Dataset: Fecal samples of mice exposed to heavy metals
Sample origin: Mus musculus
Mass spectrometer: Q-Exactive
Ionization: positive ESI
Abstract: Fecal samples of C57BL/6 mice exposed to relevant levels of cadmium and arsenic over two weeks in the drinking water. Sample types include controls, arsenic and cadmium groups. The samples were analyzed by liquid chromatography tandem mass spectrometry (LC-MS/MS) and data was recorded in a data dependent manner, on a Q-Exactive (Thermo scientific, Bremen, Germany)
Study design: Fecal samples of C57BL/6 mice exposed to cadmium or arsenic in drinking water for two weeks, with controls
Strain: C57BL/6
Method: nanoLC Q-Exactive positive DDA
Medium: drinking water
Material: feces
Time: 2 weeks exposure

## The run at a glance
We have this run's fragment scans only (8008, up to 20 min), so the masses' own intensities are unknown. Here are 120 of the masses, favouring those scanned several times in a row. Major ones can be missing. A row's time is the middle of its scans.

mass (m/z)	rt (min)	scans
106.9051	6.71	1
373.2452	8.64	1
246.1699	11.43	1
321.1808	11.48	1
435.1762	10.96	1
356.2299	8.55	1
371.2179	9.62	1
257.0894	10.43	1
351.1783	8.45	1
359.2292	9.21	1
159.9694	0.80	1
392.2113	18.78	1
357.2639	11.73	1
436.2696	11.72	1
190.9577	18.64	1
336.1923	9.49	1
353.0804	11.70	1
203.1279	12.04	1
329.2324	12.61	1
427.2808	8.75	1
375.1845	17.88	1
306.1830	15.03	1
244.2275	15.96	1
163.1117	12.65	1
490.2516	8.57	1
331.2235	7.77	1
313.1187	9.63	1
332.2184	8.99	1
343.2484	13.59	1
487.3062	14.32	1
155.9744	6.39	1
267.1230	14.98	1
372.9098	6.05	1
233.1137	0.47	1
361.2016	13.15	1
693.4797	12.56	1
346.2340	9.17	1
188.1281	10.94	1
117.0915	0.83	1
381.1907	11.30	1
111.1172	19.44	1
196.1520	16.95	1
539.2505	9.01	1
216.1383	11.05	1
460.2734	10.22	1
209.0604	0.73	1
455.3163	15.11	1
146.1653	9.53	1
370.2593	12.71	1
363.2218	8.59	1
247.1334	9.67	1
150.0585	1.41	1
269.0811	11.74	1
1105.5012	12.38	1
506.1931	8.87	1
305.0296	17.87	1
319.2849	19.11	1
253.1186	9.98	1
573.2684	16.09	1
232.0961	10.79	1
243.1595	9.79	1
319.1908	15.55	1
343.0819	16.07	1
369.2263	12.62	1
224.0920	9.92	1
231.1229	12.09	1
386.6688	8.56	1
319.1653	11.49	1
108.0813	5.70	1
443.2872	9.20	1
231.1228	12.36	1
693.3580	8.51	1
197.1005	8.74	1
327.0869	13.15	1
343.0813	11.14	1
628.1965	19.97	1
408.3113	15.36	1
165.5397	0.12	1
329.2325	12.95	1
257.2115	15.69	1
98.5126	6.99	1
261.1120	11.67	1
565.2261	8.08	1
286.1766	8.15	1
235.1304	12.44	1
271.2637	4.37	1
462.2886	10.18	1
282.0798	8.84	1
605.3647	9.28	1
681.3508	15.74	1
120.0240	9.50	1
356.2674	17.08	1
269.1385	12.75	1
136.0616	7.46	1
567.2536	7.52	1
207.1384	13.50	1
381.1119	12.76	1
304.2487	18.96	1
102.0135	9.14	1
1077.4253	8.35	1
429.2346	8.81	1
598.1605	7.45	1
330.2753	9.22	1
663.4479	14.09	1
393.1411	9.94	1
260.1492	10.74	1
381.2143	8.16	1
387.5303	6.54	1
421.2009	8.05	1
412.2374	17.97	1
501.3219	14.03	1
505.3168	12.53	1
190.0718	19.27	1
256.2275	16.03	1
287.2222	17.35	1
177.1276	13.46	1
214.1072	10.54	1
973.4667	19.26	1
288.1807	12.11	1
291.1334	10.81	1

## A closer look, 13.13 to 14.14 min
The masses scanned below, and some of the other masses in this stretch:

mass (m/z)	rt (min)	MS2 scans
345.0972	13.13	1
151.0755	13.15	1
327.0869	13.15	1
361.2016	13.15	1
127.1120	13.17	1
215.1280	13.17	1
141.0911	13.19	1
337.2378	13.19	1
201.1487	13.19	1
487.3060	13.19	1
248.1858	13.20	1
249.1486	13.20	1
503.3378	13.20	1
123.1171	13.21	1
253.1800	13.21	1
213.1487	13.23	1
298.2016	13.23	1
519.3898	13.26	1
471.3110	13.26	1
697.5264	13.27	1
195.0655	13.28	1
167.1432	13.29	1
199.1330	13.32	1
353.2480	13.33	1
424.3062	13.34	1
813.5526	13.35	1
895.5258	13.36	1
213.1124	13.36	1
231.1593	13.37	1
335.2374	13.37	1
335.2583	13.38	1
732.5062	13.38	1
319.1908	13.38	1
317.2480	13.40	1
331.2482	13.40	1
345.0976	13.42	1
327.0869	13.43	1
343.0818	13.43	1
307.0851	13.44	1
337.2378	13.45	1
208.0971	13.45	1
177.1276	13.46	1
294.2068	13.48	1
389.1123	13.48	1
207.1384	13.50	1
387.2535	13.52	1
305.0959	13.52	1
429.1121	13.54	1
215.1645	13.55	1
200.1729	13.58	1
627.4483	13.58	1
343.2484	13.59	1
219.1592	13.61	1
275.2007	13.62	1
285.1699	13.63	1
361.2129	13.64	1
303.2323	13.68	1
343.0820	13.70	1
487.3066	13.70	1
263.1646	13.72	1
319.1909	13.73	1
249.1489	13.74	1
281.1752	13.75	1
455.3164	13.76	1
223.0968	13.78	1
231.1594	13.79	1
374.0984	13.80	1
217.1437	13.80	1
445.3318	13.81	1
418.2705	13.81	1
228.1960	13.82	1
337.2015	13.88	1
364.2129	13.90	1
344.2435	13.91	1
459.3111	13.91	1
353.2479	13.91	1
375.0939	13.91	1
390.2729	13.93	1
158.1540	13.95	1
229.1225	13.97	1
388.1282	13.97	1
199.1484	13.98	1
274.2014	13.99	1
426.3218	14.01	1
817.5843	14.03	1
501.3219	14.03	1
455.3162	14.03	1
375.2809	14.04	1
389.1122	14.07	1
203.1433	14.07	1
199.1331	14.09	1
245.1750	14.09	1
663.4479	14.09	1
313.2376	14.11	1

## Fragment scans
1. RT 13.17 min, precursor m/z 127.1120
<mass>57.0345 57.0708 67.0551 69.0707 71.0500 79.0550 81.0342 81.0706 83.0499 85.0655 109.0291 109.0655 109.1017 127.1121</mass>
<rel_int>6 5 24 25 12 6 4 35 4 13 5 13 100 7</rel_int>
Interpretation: Ion formula C8H15O+; adduct and structure open.

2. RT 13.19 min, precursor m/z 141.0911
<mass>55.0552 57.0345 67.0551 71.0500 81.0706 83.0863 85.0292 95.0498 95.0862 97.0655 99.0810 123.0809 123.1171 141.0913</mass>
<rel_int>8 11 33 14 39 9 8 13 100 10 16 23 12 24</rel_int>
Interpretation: Fragments: 123.0809 C8H11O+, 99.0810 C6H11O+, 95.0862 C7H11+, 81.0706 C6H9+, 71.0500 C4H7O+, 67.0551 C5H7+. Likely formula C8H12O2 ([M+H]+, ion C8H13O2+).

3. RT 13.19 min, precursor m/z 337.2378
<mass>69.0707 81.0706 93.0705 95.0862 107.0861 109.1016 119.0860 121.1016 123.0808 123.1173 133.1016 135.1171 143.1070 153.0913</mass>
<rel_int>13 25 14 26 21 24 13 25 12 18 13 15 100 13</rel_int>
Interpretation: Fragments: 143.1070 C8H15O2+, 121.1016 C9H13+, 95.0862 C7H11+. Ion formula C20H33O4+; adduct and structure open.

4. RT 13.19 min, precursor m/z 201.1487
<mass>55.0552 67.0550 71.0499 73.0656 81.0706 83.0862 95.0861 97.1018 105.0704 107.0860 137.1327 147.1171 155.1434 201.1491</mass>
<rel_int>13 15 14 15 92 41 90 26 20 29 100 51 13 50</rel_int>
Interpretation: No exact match. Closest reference: FA 12:2;O2 ([M+H]+ 229.1434), shifted by -27.9949 (-CO). 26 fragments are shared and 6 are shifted. So [M+H]+ of C11H20O3. The scaffold is a hypothesis.

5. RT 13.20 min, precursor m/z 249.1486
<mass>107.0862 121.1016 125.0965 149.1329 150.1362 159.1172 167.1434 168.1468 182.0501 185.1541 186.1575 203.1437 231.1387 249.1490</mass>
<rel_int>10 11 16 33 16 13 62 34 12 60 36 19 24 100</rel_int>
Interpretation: Assigned product ions: 231.1387 C15H19O2+, 203.1437 C14H19O+, 167.1434 C11H19O+, 149.1329 C11H17+. Likely formula C15H20O3 ([M+H]+, ion C15H21O3+).

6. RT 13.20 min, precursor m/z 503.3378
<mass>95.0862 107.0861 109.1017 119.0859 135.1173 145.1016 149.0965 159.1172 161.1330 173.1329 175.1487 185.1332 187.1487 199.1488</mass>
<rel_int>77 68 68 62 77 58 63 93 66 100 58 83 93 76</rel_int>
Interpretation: Likely formula C30H46O6 ([M+H]+, ion C30H47O6+).

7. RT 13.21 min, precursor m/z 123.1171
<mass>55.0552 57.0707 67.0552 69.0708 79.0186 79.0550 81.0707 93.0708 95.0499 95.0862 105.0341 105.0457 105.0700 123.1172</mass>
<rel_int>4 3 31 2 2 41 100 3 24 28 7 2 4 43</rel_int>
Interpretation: Assigned product ions: 81.0707 C6H9+, 79.0550 C6H7+. Ion formula C9H15+; adduct and structure open.

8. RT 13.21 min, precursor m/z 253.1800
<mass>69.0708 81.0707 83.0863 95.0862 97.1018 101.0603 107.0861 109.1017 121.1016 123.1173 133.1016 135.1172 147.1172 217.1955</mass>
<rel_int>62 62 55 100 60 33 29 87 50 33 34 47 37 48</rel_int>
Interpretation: Fragments: 109.1017 C8H13+, 97.1018 C7H13+, 95.0862 C7H11+, 83.0863 C6H11+, 81.0707 C6H9+, 69.0708 C5H9+. Ion formula C15H25O3+; adduct and structure open.

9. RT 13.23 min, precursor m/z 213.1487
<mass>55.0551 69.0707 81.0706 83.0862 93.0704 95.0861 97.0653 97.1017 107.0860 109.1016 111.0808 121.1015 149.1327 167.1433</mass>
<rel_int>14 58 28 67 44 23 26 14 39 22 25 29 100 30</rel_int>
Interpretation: Level 2: Dodecanedioic acid | C12H22O4 | [M+H-H2O]+ | O=C(O)CCCCCCCCCCC(=O)O Lipid shorthand: FA 12:1;O2. The spectrum does not place double bonds or branches.

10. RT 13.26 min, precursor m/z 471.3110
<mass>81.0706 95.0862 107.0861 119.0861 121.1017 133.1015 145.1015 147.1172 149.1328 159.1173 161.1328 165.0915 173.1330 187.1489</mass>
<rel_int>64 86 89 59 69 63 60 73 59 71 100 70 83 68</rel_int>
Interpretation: Level 3: related to the [M+H]+ ion of a known compound, CC1(C(=O)O)CCC2(C)CCC3(C)C(=C2C1)CC(=O)C1C2(C)CCC(=O)C(C)(C)C2CCC13C, with +O -CH2 (+1.9793 Da). (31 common, 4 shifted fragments) Formula C29H42O5, [M+H]+. The link is tentative.

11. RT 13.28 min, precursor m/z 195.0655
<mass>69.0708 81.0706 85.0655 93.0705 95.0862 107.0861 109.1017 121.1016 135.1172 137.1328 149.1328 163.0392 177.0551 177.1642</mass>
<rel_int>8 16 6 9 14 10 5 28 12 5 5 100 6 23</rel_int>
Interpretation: Likely formula C10H10O4 ([M+H]+, ion C10H11O4+).

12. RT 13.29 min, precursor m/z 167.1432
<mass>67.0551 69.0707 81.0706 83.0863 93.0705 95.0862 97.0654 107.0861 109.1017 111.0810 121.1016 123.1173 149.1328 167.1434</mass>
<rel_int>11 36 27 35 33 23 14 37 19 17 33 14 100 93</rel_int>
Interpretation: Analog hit: 12-Hydroxy lauric acid | O=C(O)CCCCCCCCCCCO | [M+H-2H2O]+ | delta -14.0157 | -CH2. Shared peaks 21, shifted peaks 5. That gives C11H19O+.

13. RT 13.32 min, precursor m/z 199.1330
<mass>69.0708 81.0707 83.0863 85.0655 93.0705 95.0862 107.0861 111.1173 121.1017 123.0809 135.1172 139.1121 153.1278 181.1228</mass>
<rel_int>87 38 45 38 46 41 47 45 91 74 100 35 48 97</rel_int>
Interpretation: Peaks explained: 153.1278 C10H17O+, 135.1172 C10H15+, 121.1017 C9H13+, 69.0708 C5H9+. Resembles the [M+H-H2O]+ spectrum of FA 13:1;O2 (m/z 227.1642); the precursor differs by -C2H4. (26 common, 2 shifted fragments) That gives C11H19O3+. The link is tentative.

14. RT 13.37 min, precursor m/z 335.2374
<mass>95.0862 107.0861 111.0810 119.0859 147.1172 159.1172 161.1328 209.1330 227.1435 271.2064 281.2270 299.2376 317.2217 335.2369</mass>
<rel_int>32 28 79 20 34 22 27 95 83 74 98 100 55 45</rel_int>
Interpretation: Small ions: 161.1328 C12H17+, 147.1172 C11H15+, 111.0810 C7H11O+, 107.0861 C8H11+, 95.0862 C7H11+. Candidate ion formulas, none certain: C24H31O+ 0.87. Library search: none.

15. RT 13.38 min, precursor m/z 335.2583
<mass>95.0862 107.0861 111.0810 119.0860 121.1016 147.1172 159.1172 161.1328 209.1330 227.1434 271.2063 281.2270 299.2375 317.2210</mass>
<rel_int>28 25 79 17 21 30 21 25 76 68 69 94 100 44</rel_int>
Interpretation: Likely formula C21H34O3 ([M+H]+, ion C21H35O3+).
Structure candidates for C21H34O3 [M+H]+, most likely first:
CC(=O)C1CCC2C3CC(O)C4CC(O)CCC4(C)C3CCC12C: 12%
5alpha-pregnan-3alpha,11beta-diol-20-one, CC(=O)C1CCC2C3CCC4CC(O)CCC4(C)C3C(O)CC12C: 11%
3alpha,12alpha-Dihydroxy-5beta-pregnan-20-one, CC(=O)C1CCC2C3CCC4CC(O)CCC4(C)C3CC(O)C12C: 4%
something else: 73%

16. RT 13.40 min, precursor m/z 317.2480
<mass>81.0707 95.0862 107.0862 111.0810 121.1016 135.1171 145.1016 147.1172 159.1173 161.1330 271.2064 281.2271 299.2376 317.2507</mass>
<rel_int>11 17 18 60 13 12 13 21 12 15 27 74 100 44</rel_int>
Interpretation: Comes out with scan 15, and the two masses fit one molecule, C21H34O3, as [M+H]+ there and [M+H-H2O]+ here. Without that clue: Level 3: C21H32O2 | [M+H]+ | pregnenolone or isomer | C12CCC(C(C)=O)C1(C)CCC1C2CC=C2CC(O)CCC21C

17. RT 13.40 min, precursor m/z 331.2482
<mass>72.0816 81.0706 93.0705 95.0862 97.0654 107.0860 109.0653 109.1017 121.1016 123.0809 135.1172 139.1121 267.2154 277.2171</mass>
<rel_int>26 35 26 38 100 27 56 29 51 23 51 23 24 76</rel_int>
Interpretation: Likely formula C18H34O5 ([M+H]+, ion C18H35O5+).

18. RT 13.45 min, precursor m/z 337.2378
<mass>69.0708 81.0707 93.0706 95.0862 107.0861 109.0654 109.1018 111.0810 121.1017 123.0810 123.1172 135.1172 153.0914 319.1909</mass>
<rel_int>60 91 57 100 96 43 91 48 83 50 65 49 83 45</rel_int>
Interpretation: Assigned ions: 107.0861 C8H11+, 95.0862 C7H11+. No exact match. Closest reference: FA 18:3;O2 ([M+H-H2O]+ 293.2111), shifted by +44.0262 (+C2H4O). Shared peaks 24, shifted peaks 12. Ion formula C20H33O4+. The scaffold is a hypothesis.

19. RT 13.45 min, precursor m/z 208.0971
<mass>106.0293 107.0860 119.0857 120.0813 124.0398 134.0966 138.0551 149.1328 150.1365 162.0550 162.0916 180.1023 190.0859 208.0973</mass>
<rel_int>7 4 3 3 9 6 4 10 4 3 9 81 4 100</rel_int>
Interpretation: Assigned product ions: 180.1023 C10H14NO2+, 124.0398 C6H6NO2+. Likely formula C11H13NO3 ([M+H]+, ion C11H14NO3+).

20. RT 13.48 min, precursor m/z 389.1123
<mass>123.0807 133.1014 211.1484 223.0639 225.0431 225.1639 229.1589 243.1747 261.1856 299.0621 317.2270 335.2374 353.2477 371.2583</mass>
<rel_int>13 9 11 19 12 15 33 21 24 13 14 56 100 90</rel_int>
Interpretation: Small ions: 133.1014 C10H13+. Formula: undetermined. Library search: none.

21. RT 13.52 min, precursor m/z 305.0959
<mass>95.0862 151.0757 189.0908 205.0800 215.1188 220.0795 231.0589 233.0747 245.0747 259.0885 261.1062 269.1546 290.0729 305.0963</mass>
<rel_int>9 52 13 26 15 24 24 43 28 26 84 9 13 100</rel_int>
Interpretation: Assigned product ions: 261.1062 C14H17N2OS+, 233.0747 C12H13N2OS+, 151.0757 C9H11O2+. Likely formula C15H16N2O3S ([M+H]+, ion C15H17N2O3S+).

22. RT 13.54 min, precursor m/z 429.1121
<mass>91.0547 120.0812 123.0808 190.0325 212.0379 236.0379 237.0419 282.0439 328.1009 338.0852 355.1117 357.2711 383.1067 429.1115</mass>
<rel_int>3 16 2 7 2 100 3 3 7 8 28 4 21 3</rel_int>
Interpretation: Assigned ions: 383.1067 C20H19N2O4S+, 355.1117 C19H19N2O3S+, 338.0852 C19H16NO3S+, 236.0379 C11H10NO3S+, 190.0325 C10H8NOS+, 120.0812 C8H10N+. Likely formula C21H20N2O6S ([M+H]+, ion C21H21N2O6S+).

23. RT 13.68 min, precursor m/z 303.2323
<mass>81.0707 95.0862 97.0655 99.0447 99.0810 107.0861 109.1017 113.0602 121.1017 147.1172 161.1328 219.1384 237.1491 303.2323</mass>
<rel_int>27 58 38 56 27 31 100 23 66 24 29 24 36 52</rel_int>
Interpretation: Ion formula C20H31O2+; adduct and structure open.

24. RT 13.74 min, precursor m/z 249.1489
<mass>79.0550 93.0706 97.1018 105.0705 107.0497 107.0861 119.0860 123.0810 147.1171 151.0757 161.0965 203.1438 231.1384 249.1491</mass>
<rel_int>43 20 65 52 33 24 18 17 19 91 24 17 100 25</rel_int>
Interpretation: Fragment formulas: 231.1384 C15H19O2+, 151.0757 C9H11O2+. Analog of Helenine (C=C1C(=O)OC2CC3(C)CCCC(C)C3=CC12); mass difference +15.9949, +O. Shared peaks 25, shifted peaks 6. So [M+H]+ of C15H20O3. Treat the relationship as a lead only.

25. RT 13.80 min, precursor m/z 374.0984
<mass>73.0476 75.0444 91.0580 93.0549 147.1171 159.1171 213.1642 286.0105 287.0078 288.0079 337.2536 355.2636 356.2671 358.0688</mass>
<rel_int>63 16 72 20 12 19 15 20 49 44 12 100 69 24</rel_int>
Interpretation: Small ions: 159.1171 C12H15+, 147.1171 C11H15+, 93.0549 C3H9O3+, 75.0444 C3H7O2+. Formula: undetermined. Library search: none.

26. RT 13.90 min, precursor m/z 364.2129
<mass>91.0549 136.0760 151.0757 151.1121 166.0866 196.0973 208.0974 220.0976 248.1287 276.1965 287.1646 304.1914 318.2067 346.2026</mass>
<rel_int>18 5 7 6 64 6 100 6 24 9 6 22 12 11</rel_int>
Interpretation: Likely formula C20H29NO5 ([M+H]+, ion C20H30NO5+).

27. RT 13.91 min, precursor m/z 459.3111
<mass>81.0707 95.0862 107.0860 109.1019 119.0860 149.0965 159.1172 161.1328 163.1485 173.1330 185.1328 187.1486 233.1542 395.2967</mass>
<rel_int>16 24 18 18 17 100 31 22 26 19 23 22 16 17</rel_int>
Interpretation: The ion is best explained as C28H43O5+.

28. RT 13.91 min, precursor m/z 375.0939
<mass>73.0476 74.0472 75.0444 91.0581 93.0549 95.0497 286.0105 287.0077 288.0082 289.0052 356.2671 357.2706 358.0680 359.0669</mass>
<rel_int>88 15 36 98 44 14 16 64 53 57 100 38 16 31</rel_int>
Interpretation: Precursor loses NH3 to 358.0680. Small ions: 95.0497 C6H7O+, 93.0549 C3H9O3+, 75.0444 C3H7O2+. Formula: undetermined. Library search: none.

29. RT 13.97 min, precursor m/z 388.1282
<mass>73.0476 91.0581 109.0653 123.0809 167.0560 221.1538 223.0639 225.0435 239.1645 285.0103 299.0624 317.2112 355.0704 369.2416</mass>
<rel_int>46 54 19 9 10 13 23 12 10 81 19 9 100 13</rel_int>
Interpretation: Reads as siloxane background ion.

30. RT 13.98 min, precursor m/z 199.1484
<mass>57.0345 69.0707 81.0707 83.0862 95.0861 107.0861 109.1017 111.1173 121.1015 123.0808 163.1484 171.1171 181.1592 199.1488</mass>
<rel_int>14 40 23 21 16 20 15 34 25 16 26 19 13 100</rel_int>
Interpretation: Assigned product ions: 121.1015 C9H13+, 111.1173 C8H15+, 107.0861 C8H11+, 83.0862 C6H11+, 81.0707 C6H9+, 69.0707 C5H9+. Ion formula C15H19+; adduct and structure open.

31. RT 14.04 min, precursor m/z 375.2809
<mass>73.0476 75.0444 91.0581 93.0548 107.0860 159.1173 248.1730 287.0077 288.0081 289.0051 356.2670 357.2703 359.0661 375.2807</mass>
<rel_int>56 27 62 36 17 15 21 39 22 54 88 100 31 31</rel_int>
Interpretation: Precursor loses H2O to 357.2703. Small ions: 159.1173 C12H15+, 107.0860 C8H11+, 93.0548 C3H9O3+, 75.0444 C3H7O2+. Formula: undetermined. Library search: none.

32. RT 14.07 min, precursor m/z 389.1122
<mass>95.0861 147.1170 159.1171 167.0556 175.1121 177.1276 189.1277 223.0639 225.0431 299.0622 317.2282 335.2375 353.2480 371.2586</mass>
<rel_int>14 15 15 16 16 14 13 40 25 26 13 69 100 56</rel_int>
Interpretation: Small ions: 159.1171 C12H15+, 147.1170 C11H15+, 95.0861 C7H11+. Formula: undetermined. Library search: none.

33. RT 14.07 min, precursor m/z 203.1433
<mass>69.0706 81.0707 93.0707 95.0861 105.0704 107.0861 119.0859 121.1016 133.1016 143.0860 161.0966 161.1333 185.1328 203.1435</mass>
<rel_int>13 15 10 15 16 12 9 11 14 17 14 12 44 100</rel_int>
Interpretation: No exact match. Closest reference: Sclareolide, CC1(C)CCCC2(C)C1CCC1(C)OC(=O)CC12 ([M+H-H2O]+ 233.1900), shifted by -30.0470 (-C2H6). (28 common, 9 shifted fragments) Ion formula C14H19O+. The formula is firmer than the structure.

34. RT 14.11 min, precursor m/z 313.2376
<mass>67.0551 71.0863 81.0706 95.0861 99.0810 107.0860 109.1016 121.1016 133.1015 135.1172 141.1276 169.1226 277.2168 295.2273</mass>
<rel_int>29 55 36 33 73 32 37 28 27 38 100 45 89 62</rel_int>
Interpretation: Assigned product ions: 295.2273 C18H31O3+, 277.2168 C18H29O2+, 141.1276 C9H17O+, 99.0810 C6H11O+. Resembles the [M+H-H2O]+ spectrum of 8-hydroxy-8-(3-octyloxiran-2-yl)octanoic acid (CCCCCCCCC1OC1C(O)CCCCCCC(=O)O, m/z 297.2424); the precursor differs by +O. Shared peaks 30, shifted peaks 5. That gives C18H33O4+. The link is tentative.

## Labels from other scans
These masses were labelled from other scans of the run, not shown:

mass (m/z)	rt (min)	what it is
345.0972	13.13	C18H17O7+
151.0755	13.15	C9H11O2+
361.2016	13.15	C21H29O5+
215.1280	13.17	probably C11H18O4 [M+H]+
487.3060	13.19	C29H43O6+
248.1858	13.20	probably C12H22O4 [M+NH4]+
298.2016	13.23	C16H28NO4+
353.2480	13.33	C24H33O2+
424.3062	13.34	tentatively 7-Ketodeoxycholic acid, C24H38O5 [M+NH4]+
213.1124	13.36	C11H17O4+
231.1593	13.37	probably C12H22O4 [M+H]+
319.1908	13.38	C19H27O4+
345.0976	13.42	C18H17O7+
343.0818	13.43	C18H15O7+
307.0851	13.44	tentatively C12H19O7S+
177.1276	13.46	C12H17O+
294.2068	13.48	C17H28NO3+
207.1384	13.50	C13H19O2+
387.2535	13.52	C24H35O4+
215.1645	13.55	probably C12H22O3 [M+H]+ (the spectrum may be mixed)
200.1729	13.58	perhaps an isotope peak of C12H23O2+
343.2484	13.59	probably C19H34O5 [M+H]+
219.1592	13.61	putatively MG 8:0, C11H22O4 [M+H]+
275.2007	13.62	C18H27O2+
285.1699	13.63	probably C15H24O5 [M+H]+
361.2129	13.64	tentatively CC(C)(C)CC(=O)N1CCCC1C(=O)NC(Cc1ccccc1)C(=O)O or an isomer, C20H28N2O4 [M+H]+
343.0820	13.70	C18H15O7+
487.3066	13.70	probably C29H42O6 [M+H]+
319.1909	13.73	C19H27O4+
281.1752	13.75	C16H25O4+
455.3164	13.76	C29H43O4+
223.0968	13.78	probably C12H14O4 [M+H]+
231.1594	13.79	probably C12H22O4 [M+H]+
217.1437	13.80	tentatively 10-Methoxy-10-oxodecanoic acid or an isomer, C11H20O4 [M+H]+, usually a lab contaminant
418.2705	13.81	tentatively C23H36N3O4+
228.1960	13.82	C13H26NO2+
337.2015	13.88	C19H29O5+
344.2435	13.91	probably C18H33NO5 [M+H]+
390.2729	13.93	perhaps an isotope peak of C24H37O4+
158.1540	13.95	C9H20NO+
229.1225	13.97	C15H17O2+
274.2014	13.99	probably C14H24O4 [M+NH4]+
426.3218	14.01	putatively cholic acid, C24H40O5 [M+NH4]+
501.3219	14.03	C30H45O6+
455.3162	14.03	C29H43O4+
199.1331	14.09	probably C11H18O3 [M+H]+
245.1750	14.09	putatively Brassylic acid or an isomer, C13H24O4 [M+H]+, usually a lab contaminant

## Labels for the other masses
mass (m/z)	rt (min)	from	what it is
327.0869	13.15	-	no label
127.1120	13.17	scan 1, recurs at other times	C8H15O+ (perhaps background, or a peak's tail)
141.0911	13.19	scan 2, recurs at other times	probably C8H12O2 [M+H]+ (perhaps background, or a peak's tail)
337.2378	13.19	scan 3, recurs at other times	C20H33O4+ (perhaps background, or a peak's tail)
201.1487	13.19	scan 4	probably C11H20O3 [M+H]+
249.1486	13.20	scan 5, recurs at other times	probably C15H20O3 [M+H]+ (perhaps background, or a peak's tail)
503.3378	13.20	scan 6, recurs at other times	probably C30H46O6 [M+H]+ (perhaps background, or a peak's tail)
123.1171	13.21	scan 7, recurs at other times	C9H15+ (perhaps background, or a peak's tail)
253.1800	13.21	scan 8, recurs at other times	C15H25O3+ (perhaps background, or a peak's tail)
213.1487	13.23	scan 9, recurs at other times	putatively Dodecanedioic acid or an isomer, C12H22O4 [M+H-H2O]+ (perhaps background, or a peak's tail)
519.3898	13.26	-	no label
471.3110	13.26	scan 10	probably C29H42O5 [M+H]+
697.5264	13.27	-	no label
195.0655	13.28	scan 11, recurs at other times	probably C10H10O4 [M+H]+ (perhaps background, or a peak's tail)
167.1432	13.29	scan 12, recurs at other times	C11H19O+ (perhaps background, or a peak's tail)
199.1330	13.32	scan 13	C11H19O3+
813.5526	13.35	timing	probably [2M+H]+ of the molecule that gives 424.3062 (tentatively 7-Ketodeoxycholic acid)
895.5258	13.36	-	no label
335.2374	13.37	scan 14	no label
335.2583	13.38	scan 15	probably C21H34O3 [M+H]+
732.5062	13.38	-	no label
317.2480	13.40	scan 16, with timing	tentatively pregnenolone or an isomer, C21H32O2 [M+H]+, though it may just be [M+H-H2O]+ of the molecule that gives 335.2583 (C21H34O3)
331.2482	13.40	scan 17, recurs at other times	probably C18H34O5 [M+H]+ (perhaps background, or a peak's tail)
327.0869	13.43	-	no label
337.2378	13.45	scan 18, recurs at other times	C20H33O4+ (perhaps background, or a peak's tail)
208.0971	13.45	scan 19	probably C11H13NO3 [M+H]+
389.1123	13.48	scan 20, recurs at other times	no label (perhaps background, or a peak's tail)
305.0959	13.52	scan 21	probably C15H16N2O3S [M+H]+
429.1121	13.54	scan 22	probably C21H20N2O6S [M+H]+
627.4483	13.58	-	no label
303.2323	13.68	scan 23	C20H31O2+
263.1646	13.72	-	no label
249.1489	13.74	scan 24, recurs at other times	probably C15H20O3 [M+H]+ (perhaps background, or a peak's tail)
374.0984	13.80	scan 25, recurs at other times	no label (perhaps background, or a peak's tail)
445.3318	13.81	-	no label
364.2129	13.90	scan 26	probably C20H29NO5 [M+H]+
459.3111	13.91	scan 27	C28H43O5+
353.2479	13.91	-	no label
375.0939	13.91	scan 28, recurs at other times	no label (perhaps background, or a peak's tail)
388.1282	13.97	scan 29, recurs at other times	probably a siloxane background ion (perhaps background, or a peak's tail)
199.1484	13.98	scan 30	C15H19+
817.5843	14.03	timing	probably [2M+H]+ of the molecule that gives 426.3218 (putatively cholic acid)
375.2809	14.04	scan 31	no label
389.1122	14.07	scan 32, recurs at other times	no label (perhaps background, or a peak's tail)
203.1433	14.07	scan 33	C14H19O+
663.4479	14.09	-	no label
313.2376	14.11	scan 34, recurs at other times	C18H33O4+ (perhaps background, or a peak's tail)

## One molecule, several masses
- At 13.34 min, 2 masses probably come from one molecule, tentatively 7-Ketodeoxycholic acid (C24H38O5): 424.3062 [M+NH4]+ and 813.5526 [2M+H]+.
- At 14.01 min, 2 masses probably come from one molecule, putatively cholic acid (C24H40O5): 426.3218 [M+NH4]+ and 817.5843 [2M+H]+.